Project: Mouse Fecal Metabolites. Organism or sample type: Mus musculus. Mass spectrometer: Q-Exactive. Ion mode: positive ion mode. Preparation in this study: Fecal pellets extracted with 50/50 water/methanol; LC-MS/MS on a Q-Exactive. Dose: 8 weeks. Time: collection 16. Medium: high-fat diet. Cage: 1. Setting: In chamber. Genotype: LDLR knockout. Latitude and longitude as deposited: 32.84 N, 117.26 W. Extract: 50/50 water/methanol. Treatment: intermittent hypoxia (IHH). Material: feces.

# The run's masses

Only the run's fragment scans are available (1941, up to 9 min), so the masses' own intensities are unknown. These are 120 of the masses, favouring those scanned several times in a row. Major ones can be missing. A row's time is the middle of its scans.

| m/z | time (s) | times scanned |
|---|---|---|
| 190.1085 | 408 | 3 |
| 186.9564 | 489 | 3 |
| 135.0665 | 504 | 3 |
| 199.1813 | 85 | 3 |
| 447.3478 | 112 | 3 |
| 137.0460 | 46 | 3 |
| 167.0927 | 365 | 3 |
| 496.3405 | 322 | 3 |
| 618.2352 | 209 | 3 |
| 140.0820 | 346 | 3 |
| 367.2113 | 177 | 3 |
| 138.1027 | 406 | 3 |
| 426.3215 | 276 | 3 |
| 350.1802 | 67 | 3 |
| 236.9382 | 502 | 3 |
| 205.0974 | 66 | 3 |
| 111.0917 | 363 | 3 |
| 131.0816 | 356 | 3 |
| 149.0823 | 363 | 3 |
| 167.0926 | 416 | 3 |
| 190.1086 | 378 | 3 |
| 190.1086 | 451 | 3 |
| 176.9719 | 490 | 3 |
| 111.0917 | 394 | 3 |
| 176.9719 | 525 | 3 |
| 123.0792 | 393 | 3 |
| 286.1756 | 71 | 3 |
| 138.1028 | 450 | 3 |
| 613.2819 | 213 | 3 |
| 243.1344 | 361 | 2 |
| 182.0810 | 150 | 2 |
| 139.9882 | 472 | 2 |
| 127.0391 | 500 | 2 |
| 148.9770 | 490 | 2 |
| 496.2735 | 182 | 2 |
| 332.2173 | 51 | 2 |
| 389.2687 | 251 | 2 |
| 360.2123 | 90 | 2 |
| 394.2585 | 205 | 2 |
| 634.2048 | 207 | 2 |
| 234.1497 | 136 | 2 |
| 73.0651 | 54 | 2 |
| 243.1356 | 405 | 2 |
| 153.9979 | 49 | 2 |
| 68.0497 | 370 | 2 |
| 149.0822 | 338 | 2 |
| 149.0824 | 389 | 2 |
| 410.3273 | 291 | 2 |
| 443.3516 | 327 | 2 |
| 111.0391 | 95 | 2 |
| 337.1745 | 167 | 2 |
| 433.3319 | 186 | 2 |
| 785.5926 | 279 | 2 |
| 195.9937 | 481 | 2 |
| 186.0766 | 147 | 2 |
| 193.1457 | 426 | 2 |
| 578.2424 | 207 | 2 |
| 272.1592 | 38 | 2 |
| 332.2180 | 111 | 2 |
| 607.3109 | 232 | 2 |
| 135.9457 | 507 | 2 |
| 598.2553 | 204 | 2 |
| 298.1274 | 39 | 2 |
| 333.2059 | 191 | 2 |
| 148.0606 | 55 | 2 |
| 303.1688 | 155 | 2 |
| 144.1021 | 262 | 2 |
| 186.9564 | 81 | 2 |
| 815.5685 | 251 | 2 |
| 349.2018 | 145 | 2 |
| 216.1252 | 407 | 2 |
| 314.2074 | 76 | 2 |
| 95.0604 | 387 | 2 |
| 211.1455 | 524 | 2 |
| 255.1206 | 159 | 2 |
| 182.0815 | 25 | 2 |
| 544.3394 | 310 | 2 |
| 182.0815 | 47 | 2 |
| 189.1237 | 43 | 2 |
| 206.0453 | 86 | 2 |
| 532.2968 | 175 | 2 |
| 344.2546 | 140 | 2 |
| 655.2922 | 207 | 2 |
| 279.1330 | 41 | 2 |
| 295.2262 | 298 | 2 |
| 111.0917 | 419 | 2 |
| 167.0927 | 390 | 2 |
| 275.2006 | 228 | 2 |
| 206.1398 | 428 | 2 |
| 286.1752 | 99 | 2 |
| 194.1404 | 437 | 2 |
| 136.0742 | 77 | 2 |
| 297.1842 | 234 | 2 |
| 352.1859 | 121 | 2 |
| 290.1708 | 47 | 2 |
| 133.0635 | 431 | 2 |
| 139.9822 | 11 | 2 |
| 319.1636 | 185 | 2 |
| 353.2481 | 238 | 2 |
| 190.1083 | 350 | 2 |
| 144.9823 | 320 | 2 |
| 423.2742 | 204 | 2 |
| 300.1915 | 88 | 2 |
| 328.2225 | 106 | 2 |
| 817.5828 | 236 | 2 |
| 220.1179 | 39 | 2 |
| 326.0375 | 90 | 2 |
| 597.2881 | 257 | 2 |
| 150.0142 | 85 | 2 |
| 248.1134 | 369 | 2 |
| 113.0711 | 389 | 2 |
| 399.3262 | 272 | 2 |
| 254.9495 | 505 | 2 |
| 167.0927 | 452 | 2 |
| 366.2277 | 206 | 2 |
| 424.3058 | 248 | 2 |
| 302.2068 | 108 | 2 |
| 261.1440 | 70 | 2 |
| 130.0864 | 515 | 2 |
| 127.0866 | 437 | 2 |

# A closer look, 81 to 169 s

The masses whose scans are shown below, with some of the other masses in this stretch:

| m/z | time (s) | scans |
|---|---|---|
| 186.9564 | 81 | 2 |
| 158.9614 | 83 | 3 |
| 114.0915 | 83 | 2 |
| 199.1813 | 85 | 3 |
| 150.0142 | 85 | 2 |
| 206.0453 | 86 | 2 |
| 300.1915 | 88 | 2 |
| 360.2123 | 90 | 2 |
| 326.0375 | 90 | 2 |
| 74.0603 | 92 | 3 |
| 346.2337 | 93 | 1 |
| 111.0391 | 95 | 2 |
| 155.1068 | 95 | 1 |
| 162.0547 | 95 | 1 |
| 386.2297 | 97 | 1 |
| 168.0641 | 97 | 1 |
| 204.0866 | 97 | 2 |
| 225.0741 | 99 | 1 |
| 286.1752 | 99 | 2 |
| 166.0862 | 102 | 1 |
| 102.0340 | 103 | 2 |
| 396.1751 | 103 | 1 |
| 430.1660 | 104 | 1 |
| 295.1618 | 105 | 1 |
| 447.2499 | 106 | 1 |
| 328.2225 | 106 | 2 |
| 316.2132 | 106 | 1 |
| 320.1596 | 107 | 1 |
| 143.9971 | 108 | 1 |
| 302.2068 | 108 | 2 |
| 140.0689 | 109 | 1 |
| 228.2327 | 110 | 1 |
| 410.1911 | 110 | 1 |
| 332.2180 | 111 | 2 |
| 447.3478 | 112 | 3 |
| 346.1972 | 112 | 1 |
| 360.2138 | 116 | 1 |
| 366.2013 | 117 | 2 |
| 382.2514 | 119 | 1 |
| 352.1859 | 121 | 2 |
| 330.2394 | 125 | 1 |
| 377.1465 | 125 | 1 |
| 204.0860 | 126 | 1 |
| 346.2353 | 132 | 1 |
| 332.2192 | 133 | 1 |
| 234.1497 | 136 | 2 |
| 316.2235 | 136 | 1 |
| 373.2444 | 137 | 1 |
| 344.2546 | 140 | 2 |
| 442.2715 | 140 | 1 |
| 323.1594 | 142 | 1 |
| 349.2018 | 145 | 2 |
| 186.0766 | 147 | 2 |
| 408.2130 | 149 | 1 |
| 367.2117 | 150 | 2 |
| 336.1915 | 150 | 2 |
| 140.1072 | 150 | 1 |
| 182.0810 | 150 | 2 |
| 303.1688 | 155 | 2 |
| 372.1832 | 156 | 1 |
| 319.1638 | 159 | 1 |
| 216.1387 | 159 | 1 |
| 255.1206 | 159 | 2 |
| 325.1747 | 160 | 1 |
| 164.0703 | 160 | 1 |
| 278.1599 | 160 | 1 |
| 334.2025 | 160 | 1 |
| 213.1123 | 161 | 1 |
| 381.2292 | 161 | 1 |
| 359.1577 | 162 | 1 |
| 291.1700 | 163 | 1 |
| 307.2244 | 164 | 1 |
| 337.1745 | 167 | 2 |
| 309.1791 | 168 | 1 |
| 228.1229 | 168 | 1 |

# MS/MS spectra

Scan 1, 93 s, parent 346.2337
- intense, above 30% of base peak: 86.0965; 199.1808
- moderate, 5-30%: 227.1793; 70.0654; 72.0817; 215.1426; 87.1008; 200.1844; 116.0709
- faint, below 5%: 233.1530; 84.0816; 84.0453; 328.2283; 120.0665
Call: [M+H]+ of C16H31N3O5; a weak lead is Leu-Leu-Thr, CC(C)CC(N)C(=O)NC(CC(C)C)C(=O)NC(C(=O)O)C(C)O or something close to it. Likely class: Polypeptides.
Peak assignments: 70.0654: C4H8N+; 72.0817: C4H10N+; 86.0965: C5H12N+; 116.0709: C5H10NO2+; 199.1808: C11H23N2O+; 215.1426: C15H19O+; 233.1530: C15H21O2+

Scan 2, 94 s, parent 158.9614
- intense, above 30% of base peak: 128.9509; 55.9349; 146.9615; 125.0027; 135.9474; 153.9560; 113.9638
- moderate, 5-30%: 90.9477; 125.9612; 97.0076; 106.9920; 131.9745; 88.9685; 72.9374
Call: Reads as salt cluster ion.

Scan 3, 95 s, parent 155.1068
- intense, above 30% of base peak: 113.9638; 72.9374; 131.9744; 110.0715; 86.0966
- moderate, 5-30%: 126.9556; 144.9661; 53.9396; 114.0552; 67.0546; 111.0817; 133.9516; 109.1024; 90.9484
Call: Neutral losses: CH2O2 to 109.1024. Small ions: 86.0966 C5H12N+, 67.0546 C5H7+. Often a marker: 86.0966 (leucine or isoleucine immonium); isomers are possible.

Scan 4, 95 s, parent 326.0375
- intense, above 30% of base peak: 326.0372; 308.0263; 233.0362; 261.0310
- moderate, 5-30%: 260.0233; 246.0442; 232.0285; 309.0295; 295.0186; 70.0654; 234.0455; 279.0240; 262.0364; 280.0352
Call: [M+H]+ of C11H11N5O3S2, probably Urothion, CSc1c(C(O)CO)sc2nc3nc(N)[nH]c(=O)c3nc12.
Candidates for C11H11N5O3S2 [M+H]+, with the chance of each: 77% Urothion, CSc1c(C(O)CO)sc2nc3nc(N)[nH]c(=O)c3nc12; 23% something else
Peak assignments: 70.0654: C4H8N+; 232.0285: C9H6N5OS+ loss of C2H6O2S; 233.0362: C9H7N5OS+•; 234.0455: C9H8N5OS+ loss of C2H4O2S; 246.0442: C10H8N5OS+ loss of CH4O2S; 260.0233: C10H6N5O2S+; 261.0310: C10H7N5O2S+•; 279.0240: C10H9N5OS2+•; 295.0186: C10H9N5O2S2+•; 308.0263: C11H10N5O2S2+ loss of H2O; 326.0372: C11H12N5O3S2+ precursor

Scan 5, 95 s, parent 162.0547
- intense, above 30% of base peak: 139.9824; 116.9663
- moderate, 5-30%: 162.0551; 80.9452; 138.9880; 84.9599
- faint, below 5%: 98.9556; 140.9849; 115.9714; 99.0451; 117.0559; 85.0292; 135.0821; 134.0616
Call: Ion formula C9H8NO2+; adduct and structure open. Some main peaks are unassigned, so the spectrum may be mixed.

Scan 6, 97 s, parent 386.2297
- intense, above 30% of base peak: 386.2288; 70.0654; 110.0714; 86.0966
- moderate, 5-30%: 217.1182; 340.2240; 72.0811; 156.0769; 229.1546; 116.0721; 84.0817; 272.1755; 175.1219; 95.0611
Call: Likely formula C18H31N3O6 ([M+H]+, ion C18H32N3O6+).
Peak assignments: 70.0654: C4H8N+; 72.0811: C4H10N+; 84.0817: C5H10N+; 86.0966: C5H12N+; 95.0611: C5H7N2+; 110.0714: C5H8N3+; 156.0769: C6H10N3O2+; 217.1182: C9H17N2O4+; 229.1546: C11H21N2O3+; 272.1755: C16H22N3O+; 340.2240: C17H30N3O4+ loss of CH2O2; 386.2288: C18H32N3O6+ precursor

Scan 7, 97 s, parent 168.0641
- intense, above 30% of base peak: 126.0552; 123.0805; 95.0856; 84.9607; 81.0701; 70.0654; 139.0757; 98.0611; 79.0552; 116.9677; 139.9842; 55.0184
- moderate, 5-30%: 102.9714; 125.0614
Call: Small ions: 98.0611 C5H8NO+, 81.0701 C6H9+, 70.0654 C4H8N+, 55.0184 C3H3O+. Often a marker: 70.0654 (proline immonium); isomers are possible.

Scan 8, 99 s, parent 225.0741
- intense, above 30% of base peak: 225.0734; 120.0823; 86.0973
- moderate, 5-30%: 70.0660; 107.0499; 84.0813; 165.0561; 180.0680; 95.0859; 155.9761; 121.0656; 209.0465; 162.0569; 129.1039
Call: Small ions: 95.0859 C7H11+, 70.0660 C4H8N+. Often a marker: 70.0660 (proline immonium); isomers are possible.

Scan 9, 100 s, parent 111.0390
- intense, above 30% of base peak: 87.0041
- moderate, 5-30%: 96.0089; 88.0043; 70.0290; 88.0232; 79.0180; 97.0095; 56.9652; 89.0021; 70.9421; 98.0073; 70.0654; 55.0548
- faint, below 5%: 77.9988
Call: Unassigned.

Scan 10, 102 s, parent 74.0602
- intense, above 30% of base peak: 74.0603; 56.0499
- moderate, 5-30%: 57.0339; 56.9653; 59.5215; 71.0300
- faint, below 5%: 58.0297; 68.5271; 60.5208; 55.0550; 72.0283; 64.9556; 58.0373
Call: Likely formula C3H7NO ([M+H]+, ion C3H8NO+).
Candidates for C3H7NO [M+H]+, with the chance of each: 27% Aminoacetone, CC(=O)CN; 4% Propanamide, CCC(N)=O; 3% 3-Aminopropanal, NCCC=O; 66% something else
Peak assignments: 56.0499: C3H6N+ loss of H2O; 57.0339: C3H5O+ loss of NH3; 58.0297: C2H4NO+ loss of CH4; 74.0603: C3H8NO+ precursor

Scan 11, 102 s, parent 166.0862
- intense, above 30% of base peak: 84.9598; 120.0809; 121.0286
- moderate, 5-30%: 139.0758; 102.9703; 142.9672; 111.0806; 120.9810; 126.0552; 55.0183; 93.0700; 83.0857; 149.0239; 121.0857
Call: Ion formula C9H12NO2+; adduct and structure open. May be an in-source fragment.
Peak assignments: 55.0183: C3H3O+; 83.0857: C6H11+ loss of C3HNO2; 93.0700: C7H9+ loss of C2H3NO2; 111.0806: C7H11O+ loss of C2HNO; 120.0809: C8H10N+ loss of CH2O2; 121.0286: C7H5O2+ loss of C2H7N; 126.0552: C6H8NO2+ loss of C3H4; 139.0758: C8H11O2+ loss of HCN

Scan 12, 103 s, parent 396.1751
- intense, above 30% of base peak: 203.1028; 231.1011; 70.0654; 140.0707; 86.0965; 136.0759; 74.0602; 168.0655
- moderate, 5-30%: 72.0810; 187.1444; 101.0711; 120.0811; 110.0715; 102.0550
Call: [M+H]+ of C18H25N3O7; a weak lead is Thr-Glu-Phe, CC(O)C(N)C(=O)NC(CCC(=O)O)C(=O)NC(Cc1ccccc1)C(=O)O or something close to it.
Peak assignments: 70.0654: C4H8N+; 72.0810: C4H10N+; 74.0602: C3H8NO+; 86.0965: C5H12N+; 101.0711: C4H9N2O+; 102.0550: C4H8NO2+; 110.0715: C5H8N3+; 120.0811: C8H10N+; 136.0759: C8H10NO+; 140.0707: C7H10NO2+; 168.0655: C8H10NO3+; 187.1444: C9H19N2O2+; 203.1028: C8H15N2O4+; 231.1011: C14H15O3+

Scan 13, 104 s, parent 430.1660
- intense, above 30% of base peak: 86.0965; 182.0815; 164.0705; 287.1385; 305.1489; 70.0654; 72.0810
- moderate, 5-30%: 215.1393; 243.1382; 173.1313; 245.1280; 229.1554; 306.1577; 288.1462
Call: Small ions: 86.0965 C5H12N+, 72.0810 C4H10N+, 70.0654 C4H8N+. Often a marker: 86.0965 (leucine or isoleucine immonium), 70.0654 (proline immonium); isomers are possible.

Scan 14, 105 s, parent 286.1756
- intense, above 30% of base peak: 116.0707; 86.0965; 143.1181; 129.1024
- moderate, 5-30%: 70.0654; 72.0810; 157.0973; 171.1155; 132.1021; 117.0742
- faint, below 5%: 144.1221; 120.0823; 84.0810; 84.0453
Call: [M+H]+ of C13H23N3O4; a weak lead is Gly-Ile-Pro, CCC(C)C(NC(=O)CN)C(=O)N1CCCC1C(=O)O or something close to it. Likely class: Carboxylic acids and derivatives.
Peak assignments: 70.0654: C4H8N+; 72.0810: C4H10N+; 86.0965: C5H12N+; 116.0707: C5H10NO2+; 129.1024: C6H13N2O+; 132.1021: C6H14NO2+; 143.1181: C7H15N2O+; 157.0973: C7H13N2O2+

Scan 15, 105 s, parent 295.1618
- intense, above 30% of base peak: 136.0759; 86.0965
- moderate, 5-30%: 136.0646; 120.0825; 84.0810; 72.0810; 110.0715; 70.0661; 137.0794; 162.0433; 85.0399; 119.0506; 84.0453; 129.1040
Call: Small ions: 86.0965 C5H12N+, 85.0399 C3H5N2O+, 84.0810 C5H10N+, 84.0453 C4H6NO+, 72.0810 C4H10N+, 70.0661 C4H8N+. Often a marker: 86.0965 (leucine or isoleucine immonium); isomers are possible.

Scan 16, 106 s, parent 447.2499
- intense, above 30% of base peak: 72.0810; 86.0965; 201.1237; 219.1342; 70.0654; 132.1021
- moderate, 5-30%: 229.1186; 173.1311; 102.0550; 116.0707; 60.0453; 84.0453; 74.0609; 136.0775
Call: Formula candidates: C24H35N2O6+ 0.13. Small ions: 116.0707 C5H10NO2+, 102.0550 C4H8NO2+, 86.0965 C5H12N+, 84.0453 C4H6NO+, 74.0609 C3H8NO+, 72.0810 C4H10N+, 70.0654 C4H8N+, 60.0453 C2H6NO+. Often a marker: 86.0965 (leucine or isoleucine immonium), 70.0654 (proline immonium); isomers are possible.

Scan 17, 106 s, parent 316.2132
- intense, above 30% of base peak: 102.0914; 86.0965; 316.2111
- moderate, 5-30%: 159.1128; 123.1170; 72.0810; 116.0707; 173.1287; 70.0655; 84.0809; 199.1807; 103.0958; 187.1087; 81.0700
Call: Small ions: 123.1170 C9H15+, 116.0707 C5H10NO2+, 86.0965 C5H12N+, 84.0809 C5H10N+, 81.0700 C6H9+, 72.0810 C4H10N+, 70.0655 C4H8N+. Often a marker: 86.0965 (leucine or isoleucine immonium); isomers are possible.

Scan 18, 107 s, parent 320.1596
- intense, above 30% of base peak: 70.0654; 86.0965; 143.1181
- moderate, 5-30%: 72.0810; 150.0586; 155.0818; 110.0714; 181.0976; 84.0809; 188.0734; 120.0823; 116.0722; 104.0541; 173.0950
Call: [M+H]+ of C16H21N3O4; a weak lead is Pro-Gly-Phe, O=C(CNC(=O)C1CCCN1)NC(Cc1ccccc1)C(=O)O or something close to it. This scan alone may not settle the call.
Peak assignments: 70.0654: C4H8N+; 72.0810: C4H10N+; 84.0809: C5H10N+; 86.0965: C5H12N+; 110.0714: C5H8N3+; 143.1181: C7H15N2O+; 155.0818: C7H11N2O2+; 181.0976: C9H13N2O2+

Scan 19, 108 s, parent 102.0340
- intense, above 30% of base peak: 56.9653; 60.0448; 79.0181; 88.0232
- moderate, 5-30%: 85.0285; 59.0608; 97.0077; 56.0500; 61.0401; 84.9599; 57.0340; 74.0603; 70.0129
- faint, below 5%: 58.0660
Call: No annotation.

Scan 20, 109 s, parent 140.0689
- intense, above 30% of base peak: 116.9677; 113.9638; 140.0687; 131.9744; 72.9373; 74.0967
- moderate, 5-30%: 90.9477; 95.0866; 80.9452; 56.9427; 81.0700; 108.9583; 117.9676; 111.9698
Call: Reads as inorganic or metal-containing ion. This scan alone may not settle the call.

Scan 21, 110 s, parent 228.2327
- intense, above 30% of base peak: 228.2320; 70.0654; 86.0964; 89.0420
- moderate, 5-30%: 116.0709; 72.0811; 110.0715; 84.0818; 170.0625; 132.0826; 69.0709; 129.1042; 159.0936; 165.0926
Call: Best ion formula, uncertain: C14H30NO+.
Peak assignments: 69.0709: C5H9+; 70.0654: C4H8N+; 72.0811: C4H10N+; 84.0818: C5H10N+; 86.0964: C5H12N+; 228.2320: C14H30NO+ precursor

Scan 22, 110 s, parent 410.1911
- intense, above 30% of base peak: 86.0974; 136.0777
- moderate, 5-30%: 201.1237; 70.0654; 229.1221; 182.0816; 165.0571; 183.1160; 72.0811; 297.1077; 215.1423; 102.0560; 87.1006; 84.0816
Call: [M+H]+ of C19H27N3O7; a weak lead is Ile-Asp-Tyr, CCC(C)C(N)C(=O)NC(CC(=O)O)C(=O)NC(Cc1ccc(O)cc1)C(=O)O or something close to it.
Candidates for C19H27N3O7 [M+H]+, with the chance of each: 37% Ile-Asp-Tyr, CCC(C)C(N)C(=O)NC(CC(=O)O)C(=O)NC(Cc1ccc(O)cc1)C(=O)O; 8% Leu-Asp-Tyr, CC(C)CC(N)C(=O)NC(CC(=O)O)C(=O)NC(Cc1ccc(O)cc1)C(=O)O; 55% something else
Peak assignments: 70.0654: C4H8N+; 72.0811: C4H10N+; 84.0816: C5H10N+; 86.0974: C5H12N+; 102.0560: C4H8NO2+; 165.0571: C12H7N+•; 182.0816: C9H12NO3+; 183.1160: C14H15+; 201.1237: C9H17N2O3+; 215.1423: C15H19O+; 229.1221: C15H17O2+; 297.1077: C13H17N2O6+

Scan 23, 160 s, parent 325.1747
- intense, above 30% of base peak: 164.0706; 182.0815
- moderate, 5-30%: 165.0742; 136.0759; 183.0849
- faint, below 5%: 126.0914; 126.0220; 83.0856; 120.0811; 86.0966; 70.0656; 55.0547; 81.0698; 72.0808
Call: Best ion formula, uncertain: C16H25N2O5+. This spectrum alone may not be enough to confirm it.
Peak assignments: 126.0914: C7H12NO+; 136.0759: C8H10NO+; 164.0706: C9H10NO2+; 182.0815: C9H12NO3+

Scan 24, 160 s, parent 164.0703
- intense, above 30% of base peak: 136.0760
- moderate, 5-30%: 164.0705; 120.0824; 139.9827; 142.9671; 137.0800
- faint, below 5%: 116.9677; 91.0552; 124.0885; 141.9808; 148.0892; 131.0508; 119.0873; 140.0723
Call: [M+H-H2O]+ of C9H11NO3; a weak lead is Tyrosine, NC(Cc1ccc(O)cc1)C(=O)O or something close to it.
Candidates for C9H11NO3 [M+H-H2O]+, with the chance of each: 7% Tyrosine, NC(Cc1ccc(O)cc1)C(=O)O; 3% 3-Hydroxyphenylalanine, NC(Cc1cccc(O)c1)C(=O)O; 90% something else
Peak assignments: 91.0552: C7H7+ loss of C2H3NO2; 136.0760: C8H10NO+ loss of CO; 164.0705: C9H10NO2+ precursor

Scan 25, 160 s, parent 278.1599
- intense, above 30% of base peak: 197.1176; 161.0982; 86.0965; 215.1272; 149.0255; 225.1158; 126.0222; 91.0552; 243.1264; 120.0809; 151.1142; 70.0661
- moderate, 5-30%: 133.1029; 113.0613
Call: Ion formula C12H24NO6+; adduct and structure open. This scan alone may not settle the call.

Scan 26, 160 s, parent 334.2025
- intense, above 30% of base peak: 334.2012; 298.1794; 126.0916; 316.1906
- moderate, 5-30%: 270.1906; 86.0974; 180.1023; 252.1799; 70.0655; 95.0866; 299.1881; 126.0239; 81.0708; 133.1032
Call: Best ion formula, uncertain: C19H28NO4+. This scan alone may not settle the call.
Peak assignments: 70.0655: C4H8N+; 81.0708: C6H9+; 86.0974: C5H12N+; 95.0866: C7H11+; 126.0916: C7H12NO+; 180.1023: C10H14NO2+; 298.1794: C19H24NO2+ loss of 2 H2O; 299.1881: C19H25NO2+•; 316.1906: C19H26NO3+ loss of H2O; 334.2012: C19H28NO4+ precursor

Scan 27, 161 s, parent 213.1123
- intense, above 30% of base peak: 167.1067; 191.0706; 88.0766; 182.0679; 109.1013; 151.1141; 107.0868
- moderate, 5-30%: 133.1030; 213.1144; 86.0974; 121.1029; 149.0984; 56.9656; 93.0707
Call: Neutral losses: CH2O2 to 167.1067. Small ions: 109.1013 C8H13+, 93.0707 C7H9+, 88.0766 C4H10NO+.

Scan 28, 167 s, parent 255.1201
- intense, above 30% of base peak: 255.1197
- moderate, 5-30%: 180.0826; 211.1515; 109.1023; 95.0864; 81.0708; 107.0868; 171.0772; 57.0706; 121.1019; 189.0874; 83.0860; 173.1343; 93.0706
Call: Small ions: 95.0864 C7H11+, 93.0706 C7H9+, 83.0860 C6H11+, 81.0708 C6H9+, 57.0706 C4H9+.

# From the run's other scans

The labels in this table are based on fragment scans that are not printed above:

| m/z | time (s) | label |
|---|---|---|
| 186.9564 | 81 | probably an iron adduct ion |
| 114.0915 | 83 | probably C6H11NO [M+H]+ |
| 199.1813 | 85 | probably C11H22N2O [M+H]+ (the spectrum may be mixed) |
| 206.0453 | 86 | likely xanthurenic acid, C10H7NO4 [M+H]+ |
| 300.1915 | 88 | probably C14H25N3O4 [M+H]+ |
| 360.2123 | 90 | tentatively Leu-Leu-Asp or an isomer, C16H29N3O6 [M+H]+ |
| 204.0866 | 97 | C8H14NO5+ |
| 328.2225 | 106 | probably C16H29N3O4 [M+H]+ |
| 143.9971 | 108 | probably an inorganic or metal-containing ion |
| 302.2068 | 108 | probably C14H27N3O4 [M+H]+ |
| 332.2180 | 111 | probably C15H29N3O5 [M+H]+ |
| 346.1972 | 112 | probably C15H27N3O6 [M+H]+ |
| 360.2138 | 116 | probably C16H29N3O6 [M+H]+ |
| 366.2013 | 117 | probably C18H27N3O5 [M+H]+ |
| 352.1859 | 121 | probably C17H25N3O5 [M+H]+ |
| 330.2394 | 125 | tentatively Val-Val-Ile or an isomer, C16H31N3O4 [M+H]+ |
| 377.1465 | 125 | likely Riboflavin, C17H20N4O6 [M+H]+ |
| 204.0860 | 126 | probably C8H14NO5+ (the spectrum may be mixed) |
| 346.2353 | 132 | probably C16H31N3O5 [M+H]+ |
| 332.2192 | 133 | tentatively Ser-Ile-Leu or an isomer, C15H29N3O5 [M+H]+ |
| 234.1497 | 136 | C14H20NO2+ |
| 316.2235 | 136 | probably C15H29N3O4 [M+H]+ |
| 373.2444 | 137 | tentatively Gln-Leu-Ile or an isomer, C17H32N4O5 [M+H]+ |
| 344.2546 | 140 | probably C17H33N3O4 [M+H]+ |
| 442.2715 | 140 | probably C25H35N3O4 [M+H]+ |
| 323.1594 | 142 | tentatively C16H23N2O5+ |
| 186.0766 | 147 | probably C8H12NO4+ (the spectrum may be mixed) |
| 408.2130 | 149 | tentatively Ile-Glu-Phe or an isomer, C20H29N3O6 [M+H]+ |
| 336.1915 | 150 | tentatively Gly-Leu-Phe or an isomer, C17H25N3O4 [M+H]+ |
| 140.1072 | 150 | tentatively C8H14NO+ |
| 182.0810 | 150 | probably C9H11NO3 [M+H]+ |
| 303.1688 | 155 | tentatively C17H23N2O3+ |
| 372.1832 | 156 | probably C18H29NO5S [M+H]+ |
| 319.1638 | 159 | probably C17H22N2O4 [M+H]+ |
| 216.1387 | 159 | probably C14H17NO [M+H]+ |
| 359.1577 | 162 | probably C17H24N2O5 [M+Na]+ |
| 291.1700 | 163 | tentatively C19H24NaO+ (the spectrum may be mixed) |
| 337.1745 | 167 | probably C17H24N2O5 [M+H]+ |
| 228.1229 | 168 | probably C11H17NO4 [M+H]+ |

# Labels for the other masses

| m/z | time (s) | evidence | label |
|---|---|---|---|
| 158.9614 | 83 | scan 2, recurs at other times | probably a salt cluster ion (perhaps background, or a peak's tail) |
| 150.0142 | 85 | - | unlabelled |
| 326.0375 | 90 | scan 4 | likely Urothion, C11H11N5O3S2 [M+H]+ |
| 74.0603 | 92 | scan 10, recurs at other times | probably C3H7NO [M+H]+ (perhaps background, or a peak's tail) |
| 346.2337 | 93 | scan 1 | tentatively Leu-Leu-Thr or an isomer, C16H31N3O5 [M+H]+ |
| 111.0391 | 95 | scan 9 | unlabelled |
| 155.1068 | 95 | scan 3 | unlabelled |
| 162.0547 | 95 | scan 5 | probably C9H8NO2+ (the spectrum may be mixed) |
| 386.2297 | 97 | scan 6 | probably C18H31N3O6 [M+H]+ |
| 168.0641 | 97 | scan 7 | unlabelled |
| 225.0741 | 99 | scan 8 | unlabelled |
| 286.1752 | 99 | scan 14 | tentatively Gly-Ile-Pro or an isomer, C13H23N3O4 [M+H]+ |
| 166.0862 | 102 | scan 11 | C9H12NO2+ |
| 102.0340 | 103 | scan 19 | unlabelled |
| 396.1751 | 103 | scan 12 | tentatively Thr-Glu-Phe or an isomer, C18H25N3O7 [M+H]+ |
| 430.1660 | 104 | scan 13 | unlabelled |
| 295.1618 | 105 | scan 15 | unlabelled |
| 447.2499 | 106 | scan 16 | unlabelled |
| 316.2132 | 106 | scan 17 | unlabelled |
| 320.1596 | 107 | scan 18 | tentatively Pro-Gly-Phe or an isomer, C16H21N3O4 [M+H]+ |
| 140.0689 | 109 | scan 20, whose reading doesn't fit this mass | unlabelled |
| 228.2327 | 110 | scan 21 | tentatively C14H30NO+ |
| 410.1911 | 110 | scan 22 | tentatively Ile-Asp-Tyr or an isomer, C19H27N3O7 [M+H]+ |
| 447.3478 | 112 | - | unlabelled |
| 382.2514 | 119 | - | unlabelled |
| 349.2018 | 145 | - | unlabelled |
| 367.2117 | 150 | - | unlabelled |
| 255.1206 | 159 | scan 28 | unlabelled |
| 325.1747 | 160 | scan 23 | tentatively C16H25N2O5+ |
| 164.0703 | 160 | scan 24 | tentatively Tyrosine or an isomer, C9H11NO3 [M+H-H2O]+ |
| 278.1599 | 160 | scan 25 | probably C12H24NO6+ |
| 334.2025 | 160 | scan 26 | tentatively C19H28NO4+ |
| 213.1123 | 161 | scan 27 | unlabelled |
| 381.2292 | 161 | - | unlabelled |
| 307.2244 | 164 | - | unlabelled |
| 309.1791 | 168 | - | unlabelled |